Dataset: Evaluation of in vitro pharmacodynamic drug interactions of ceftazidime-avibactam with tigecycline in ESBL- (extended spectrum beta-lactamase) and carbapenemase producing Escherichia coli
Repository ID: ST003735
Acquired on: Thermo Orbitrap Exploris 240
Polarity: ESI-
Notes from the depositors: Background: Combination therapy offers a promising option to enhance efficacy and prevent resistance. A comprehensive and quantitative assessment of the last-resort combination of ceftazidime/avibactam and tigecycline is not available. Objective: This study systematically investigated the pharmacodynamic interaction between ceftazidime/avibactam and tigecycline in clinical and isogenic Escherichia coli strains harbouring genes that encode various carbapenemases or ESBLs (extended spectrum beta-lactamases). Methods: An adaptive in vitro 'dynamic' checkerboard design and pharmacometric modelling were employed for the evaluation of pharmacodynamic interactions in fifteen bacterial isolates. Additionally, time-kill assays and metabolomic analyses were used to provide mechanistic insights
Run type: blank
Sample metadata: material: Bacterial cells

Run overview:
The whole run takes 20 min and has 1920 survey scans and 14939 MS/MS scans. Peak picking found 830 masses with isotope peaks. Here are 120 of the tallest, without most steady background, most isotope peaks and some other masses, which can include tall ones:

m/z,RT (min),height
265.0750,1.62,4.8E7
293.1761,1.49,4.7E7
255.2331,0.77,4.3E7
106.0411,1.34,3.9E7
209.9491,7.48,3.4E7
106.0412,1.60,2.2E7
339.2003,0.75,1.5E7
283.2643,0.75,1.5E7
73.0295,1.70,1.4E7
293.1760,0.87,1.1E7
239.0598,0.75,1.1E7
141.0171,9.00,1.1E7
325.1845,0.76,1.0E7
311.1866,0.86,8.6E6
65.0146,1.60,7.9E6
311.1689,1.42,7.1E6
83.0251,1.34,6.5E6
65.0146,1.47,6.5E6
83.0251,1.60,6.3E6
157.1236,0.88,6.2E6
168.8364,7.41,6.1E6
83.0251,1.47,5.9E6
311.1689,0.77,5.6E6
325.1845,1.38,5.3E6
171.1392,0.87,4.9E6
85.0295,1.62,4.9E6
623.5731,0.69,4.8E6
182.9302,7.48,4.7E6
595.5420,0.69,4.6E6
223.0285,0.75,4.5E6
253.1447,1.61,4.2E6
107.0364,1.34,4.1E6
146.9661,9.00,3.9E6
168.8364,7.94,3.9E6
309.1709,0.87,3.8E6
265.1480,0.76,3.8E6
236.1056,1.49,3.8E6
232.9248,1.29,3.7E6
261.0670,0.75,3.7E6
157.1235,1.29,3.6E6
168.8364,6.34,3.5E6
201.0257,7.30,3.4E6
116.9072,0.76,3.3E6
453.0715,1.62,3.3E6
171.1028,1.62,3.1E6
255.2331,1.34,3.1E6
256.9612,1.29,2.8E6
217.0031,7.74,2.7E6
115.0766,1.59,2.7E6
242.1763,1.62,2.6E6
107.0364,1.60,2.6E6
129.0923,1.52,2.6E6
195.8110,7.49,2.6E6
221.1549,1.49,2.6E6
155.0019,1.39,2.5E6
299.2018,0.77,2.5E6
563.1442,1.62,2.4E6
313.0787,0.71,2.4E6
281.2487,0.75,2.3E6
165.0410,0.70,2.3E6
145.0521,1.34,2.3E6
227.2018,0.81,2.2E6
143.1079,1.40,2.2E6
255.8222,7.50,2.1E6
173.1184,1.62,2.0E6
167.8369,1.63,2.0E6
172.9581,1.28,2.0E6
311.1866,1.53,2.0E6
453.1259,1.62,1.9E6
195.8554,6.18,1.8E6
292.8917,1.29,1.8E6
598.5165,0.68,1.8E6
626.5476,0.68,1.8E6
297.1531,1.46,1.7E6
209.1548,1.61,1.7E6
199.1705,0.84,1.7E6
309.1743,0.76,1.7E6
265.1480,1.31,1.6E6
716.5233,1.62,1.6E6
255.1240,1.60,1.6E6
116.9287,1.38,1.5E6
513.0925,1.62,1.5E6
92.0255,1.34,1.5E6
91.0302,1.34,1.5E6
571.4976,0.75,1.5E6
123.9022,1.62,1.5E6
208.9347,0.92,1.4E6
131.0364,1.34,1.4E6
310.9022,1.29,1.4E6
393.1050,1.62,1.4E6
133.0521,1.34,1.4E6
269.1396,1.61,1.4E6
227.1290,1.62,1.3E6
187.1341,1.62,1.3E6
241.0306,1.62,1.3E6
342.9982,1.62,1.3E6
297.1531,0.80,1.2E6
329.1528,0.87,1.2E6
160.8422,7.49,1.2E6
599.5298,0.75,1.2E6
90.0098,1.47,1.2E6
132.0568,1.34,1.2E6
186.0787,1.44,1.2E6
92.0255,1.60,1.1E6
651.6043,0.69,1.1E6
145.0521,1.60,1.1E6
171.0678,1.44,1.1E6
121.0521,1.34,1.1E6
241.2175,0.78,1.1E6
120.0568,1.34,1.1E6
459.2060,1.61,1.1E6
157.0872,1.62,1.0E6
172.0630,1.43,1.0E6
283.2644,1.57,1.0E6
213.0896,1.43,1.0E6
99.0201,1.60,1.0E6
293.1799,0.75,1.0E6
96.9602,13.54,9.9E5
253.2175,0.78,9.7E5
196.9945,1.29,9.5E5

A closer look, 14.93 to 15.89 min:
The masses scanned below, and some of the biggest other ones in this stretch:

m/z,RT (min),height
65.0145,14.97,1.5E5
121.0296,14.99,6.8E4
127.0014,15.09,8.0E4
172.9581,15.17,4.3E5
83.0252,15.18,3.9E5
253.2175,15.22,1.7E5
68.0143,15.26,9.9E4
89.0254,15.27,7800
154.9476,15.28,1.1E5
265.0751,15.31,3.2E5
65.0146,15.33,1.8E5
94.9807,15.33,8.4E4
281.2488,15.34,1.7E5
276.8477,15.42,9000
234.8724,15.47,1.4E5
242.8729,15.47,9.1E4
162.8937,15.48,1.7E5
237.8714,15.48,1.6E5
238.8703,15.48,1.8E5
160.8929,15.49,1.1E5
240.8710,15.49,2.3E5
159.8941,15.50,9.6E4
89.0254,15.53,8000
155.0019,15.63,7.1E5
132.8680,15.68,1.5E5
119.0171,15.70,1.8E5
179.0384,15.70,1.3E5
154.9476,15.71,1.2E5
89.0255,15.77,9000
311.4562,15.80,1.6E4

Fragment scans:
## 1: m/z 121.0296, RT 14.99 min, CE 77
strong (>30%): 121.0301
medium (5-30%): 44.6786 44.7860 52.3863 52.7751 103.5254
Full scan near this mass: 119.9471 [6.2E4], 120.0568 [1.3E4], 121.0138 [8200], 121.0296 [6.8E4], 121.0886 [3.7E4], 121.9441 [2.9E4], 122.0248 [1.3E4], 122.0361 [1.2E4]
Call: Tentative composition C7H5O2-. This scan alone may not settle the call.

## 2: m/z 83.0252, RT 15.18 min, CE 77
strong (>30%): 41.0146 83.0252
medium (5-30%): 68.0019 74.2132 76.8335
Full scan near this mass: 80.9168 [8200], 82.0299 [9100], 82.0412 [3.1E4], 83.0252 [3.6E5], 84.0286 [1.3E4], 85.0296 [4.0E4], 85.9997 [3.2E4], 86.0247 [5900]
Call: Ion C3H3N2O-, likely [M-H]- of C3H4N2O; structure open. Estimated probability 0.99.
Peaks:
- 83.0252 C3H3N2O- (precursor)
- 68.0019 C2N2O-•
Chance of each structure for C3H4N2O [M-H]-:
- 0.39 N-cyanoacetamide, CC(=O)NC#N
- 0.61 none of these

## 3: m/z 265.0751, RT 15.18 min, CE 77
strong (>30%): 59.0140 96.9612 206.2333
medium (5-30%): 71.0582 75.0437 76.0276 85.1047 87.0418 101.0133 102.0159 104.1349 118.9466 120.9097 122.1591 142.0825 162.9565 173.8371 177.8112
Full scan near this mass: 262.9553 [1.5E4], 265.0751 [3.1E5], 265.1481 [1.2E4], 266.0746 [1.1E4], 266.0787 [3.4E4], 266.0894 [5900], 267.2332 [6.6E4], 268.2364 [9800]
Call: Tentative composition C10H17O6S-. This scan alone may not settle the call. Some main peaks are unassigned, so the spectrum may be mixed.

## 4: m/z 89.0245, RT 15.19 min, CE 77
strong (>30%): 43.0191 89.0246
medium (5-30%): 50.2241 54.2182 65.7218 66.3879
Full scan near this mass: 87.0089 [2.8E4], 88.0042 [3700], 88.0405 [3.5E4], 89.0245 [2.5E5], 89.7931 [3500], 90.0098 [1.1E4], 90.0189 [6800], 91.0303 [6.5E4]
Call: Ion formula C3H5O3-; adduct and structure open. This scan alone may not settle the call. Estimated probability 0.98.
Peaks:
- 89.0246 C3H5O3- (precursor)
- 43.0191 C2H3O- (CH2O2 lost)

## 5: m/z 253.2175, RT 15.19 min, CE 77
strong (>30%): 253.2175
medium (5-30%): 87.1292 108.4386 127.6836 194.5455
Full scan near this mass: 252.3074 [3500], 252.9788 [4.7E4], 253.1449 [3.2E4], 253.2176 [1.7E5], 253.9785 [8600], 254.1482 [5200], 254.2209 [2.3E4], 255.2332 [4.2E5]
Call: Ion formula C16H29O2-; adduct and structure open. This scan alone may not settle the call.

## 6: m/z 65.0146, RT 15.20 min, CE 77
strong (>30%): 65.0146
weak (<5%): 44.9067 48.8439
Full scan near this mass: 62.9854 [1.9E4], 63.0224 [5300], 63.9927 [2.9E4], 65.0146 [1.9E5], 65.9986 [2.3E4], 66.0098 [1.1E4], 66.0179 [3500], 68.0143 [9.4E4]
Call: Ion formula C3HN2-; adduct and structure open. This scan alone may not settle the call.

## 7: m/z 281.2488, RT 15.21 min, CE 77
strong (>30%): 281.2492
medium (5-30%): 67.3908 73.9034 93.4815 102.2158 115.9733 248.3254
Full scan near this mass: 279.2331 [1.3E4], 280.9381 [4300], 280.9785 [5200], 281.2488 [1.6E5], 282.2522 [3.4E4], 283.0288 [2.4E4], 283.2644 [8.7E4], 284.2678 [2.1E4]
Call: Ion formula C18H33O2-; adduct and structure open. This scan alone may not settle the call.

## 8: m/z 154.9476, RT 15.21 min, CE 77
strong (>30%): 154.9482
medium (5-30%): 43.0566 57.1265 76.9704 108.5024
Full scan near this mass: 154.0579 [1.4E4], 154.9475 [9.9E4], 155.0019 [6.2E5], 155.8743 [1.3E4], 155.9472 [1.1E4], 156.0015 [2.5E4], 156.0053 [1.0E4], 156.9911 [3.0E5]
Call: Tentative composition C2H3O4S2-. This scan alone may not settle the call. The spectrum may be mixed.

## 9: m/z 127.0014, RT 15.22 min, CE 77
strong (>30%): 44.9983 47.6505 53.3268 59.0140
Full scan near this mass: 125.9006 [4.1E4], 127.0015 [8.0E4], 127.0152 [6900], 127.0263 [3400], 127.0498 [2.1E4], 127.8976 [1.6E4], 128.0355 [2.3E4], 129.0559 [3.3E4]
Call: Likely salt cluster ion: C3H4O4Na-. Estimated probability 0.97.

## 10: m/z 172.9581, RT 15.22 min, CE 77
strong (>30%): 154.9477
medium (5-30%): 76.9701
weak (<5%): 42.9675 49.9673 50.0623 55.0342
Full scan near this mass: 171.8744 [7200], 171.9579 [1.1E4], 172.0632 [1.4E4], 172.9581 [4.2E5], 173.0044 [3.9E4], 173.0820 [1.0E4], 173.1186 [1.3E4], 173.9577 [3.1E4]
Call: Tentative composition C2H5O5S2-. This scan alone may not settle the call. Estimated probability 0.86.
Peaks:
- 154.9477 C2H3O4S2- (H2O lost)
- 76.9701 CHO2S- (CH4O3S lost)

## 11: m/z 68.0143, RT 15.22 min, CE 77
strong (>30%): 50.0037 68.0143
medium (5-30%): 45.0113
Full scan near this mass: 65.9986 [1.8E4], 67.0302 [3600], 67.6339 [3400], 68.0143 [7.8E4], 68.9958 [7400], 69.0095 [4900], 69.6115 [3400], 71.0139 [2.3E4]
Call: Ion C3H2NO-, likely [M-H]- of C3H3NO; structure open. Estimated probability 0.93.
Peaks:
- 68.0143 C3H2NO- (precursor)
- 50.0037 C3N- (H2O lost)

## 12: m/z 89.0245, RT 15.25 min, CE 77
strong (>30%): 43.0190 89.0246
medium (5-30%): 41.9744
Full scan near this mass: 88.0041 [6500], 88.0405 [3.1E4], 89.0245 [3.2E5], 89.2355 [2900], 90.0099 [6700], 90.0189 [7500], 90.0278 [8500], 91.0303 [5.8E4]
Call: Ion formula C3H5O3-; adduct and structure open. This scan alone may not settle the call. Estimated probability 0.98.
Peaks:
- 89.0246 C3H5O3- (precursor)
- 43.0190 C2H3O- (CH2O2 lost)

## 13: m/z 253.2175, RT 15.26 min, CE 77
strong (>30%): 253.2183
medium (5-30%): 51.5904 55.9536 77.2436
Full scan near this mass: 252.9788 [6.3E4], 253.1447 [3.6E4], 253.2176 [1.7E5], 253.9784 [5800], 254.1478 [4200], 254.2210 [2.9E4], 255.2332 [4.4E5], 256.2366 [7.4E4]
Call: Ion formula C16H29O2-; adduct and structure open. This scan alone may not settle the call.

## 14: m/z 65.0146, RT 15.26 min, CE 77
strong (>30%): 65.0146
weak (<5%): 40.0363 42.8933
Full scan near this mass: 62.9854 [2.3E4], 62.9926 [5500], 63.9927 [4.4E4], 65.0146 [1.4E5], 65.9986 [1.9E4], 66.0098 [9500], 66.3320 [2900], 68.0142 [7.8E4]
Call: Tentative composition C3HN2-. This scan alone may not settle the call.

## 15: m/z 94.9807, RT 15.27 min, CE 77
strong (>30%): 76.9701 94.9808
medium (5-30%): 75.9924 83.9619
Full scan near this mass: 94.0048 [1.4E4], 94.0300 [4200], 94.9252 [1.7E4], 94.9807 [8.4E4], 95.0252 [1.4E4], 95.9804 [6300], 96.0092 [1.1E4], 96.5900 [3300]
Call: Ion CH3O3S-, likely [M-H]- of CH4O3S; structure open. Estimated probability 0.73.
Peaks:
- 94.9808 CH3O3S- (precursor)
- 76.9701 CHO2S- (H2O lost)
Chance of each structure for CH4O3S [M-H]-:
- 0.25 Methanesulfonic acid, CS(=O)(=O)O
- 0.06 C=S(=O)(O)O
- 0.04 hydroxymethanesulfinic acid, O=S(O)CO
- 0.65 none of these

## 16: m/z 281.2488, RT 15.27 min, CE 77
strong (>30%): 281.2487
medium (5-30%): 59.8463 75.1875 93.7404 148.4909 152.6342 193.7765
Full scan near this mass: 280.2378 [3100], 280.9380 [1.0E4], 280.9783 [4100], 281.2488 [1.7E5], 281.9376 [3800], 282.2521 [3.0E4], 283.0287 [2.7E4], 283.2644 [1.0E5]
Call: Ion formula C18H33O2-; adduct and structure open. This scan alone may not settle the call.

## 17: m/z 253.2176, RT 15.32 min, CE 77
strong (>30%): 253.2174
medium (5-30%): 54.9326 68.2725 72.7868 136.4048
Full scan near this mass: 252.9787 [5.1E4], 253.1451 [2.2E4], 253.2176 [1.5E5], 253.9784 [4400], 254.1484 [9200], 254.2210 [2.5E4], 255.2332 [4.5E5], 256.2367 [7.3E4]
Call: Ion formula C16H29O2-; adduct and structure open. This scan alone may not settle the call.

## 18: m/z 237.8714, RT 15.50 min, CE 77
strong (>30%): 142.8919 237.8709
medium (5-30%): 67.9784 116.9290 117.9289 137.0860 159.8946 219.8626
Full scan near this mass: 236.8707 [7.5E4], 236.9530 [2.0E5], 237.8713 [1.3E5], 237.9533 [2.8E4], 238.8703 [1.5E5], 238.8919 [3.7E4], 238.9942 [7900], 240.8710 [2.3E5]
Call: Reads as inorganic or metal-containing ion. Estimated probability 0.80.

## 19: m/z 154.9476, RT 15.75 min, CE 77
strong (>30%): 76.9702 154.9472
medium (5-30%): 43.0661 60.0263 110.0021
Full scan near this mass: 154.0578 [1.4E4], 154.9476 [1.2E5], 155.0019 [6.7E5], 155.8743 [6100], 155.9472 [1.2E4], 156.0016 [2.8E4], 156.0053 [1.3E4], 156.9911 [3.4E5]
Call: Tentative composition C2H3O4S2-. The spectrum may be mixed.

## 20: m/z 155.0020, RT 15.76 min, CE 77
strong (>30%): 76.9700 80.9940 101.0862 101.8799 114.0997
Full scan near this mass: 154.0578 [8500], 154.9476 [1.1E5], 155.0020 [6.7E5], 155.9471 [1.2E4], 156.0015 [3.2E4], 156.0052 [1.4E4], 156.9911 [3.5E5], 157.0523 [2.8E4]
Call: Tentative composition C3H7O5S-.

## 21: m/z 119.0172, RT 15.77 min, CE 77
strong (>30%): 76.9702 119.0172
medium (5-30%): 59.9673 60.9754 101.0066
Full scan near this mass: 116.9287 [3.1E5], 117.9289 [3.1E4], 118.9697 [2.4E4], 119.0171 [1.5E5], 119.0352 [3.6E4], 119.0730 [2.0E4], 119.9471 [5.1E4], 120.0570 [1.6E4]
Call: Tentative composition C4H7O2S-. Estimated probability 0.51.
Peaks:
- 119.0172 C4H7O2S- (precursor)
- 101.0066 C4H5OS- (H2O lost)
- 76.9702 CHO2S- (C3H6 lost)
- 60.9754 CHOS- (C3H6O lost)

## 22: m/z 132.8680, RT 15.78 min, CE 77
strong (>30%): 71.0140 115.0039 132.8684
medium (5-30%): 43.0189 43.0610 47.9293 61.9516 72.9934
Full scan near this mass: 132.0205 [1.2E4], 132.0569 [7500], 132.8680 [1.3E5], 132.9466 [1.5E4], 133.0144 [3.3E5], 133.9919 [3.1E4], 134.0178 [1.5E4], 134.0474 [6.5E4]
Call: Formula: undetermined. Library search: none. The spectrum may be mixed.

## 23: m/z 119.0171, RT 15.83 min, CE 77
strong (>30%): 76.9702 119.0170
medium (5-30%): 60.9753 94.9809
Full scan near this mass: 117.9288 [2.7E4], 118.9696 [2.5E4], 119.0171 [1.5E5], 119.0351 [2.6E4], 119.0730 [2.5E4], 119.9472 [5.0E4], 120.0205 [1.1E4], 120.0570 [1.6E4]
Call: Reads as inorganic or metal-containing ion. Estimated probability 0.80.

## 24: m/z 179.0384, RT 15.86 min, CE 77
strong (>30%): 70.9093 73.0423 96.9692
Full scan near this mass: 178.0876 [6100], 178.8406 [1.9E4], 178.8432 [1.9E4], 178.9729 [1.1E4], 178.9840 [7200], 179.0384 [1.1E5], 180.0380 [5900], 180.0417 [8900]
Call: Reads as inorganic or metal-containing ion. This scan alone may not settle the call. Estimated probability 0.78.

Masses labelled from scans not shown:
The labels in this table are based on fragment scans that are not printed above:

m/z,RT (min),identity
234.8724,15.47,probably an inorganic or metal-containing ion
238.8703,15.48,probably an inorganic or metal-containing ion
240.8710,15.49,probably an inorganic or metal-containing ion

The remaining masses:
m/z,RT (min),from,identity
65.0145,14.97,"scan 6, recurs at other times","probably C3HN2- (perhaps background, or a peak's tail)"
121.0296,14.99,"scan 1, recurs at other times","tentatively C7H5O2- (perhaps background, or a peak's tail)"
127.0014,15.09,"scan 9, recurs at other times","probably a salt cluster ion (perhaps background, or a peak's tail)"
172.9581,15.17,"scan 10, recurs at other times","tentatively C2H5O5S2- (perhaps background, or a peak's tail)"
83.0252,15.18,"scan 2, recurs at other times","probably C3H4N2O [M-H]- (perhaps background, or a peak's tail)"
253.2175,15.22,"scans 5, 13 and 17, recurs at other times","probably C16H29O2- (perhaps background, or a peak's tail)"
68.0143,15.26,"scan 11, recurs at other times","probably C3H3NO [M-H]- (perhaps background, or a peak's tail)"
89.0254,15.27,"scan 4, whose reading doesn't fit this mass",unlabelled
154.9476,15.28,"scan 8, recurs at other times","tentatively C2H3O4S2- (the spectrum may be mixed) (perhaps background, or a peak's tail)"
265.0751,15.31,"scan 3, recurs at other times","tentatively C10H17O6S- (the spectrum may be mixed) (perhaps background, or a peak's tail)"
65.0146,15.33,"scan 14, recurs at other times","tentatively C3HN2- (perhaps background, or a peak's tail)"
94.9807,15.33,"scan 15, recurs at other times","probably CH4O3S [M-H]- (perhaps background, or a peak's tail)"
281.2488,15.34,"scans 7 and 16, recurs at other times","probably C18H33O2- (perhaps background, or a peak's tail)"
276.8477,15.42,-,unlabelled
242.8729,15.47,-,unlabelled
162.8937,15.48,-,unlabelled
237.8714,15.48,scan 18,probably an inorganic or metal-containing ion
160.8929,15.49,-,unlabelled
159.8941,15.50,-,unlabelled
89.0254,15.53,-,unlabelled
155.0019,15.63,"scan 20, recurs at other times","tentatively C3H7O5S- (perhaps background, or a peak's tail)"
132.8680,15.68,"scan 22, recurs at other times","unlabelled (perhaps background, or a peak's tail)"
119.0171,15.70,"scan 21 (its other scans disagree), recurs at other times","tentatively C4H7O2S- (perhaps background, or a peak's tail)"
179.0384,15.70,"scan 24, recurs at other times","probably an inorganic or metal-containing ion (perhaps background, or a peak's tail)"
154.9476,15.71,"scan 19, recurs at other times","tentatively C2H3O4S2- (the spectrum may be mixed) (perhaps background, or a peak's tail)"
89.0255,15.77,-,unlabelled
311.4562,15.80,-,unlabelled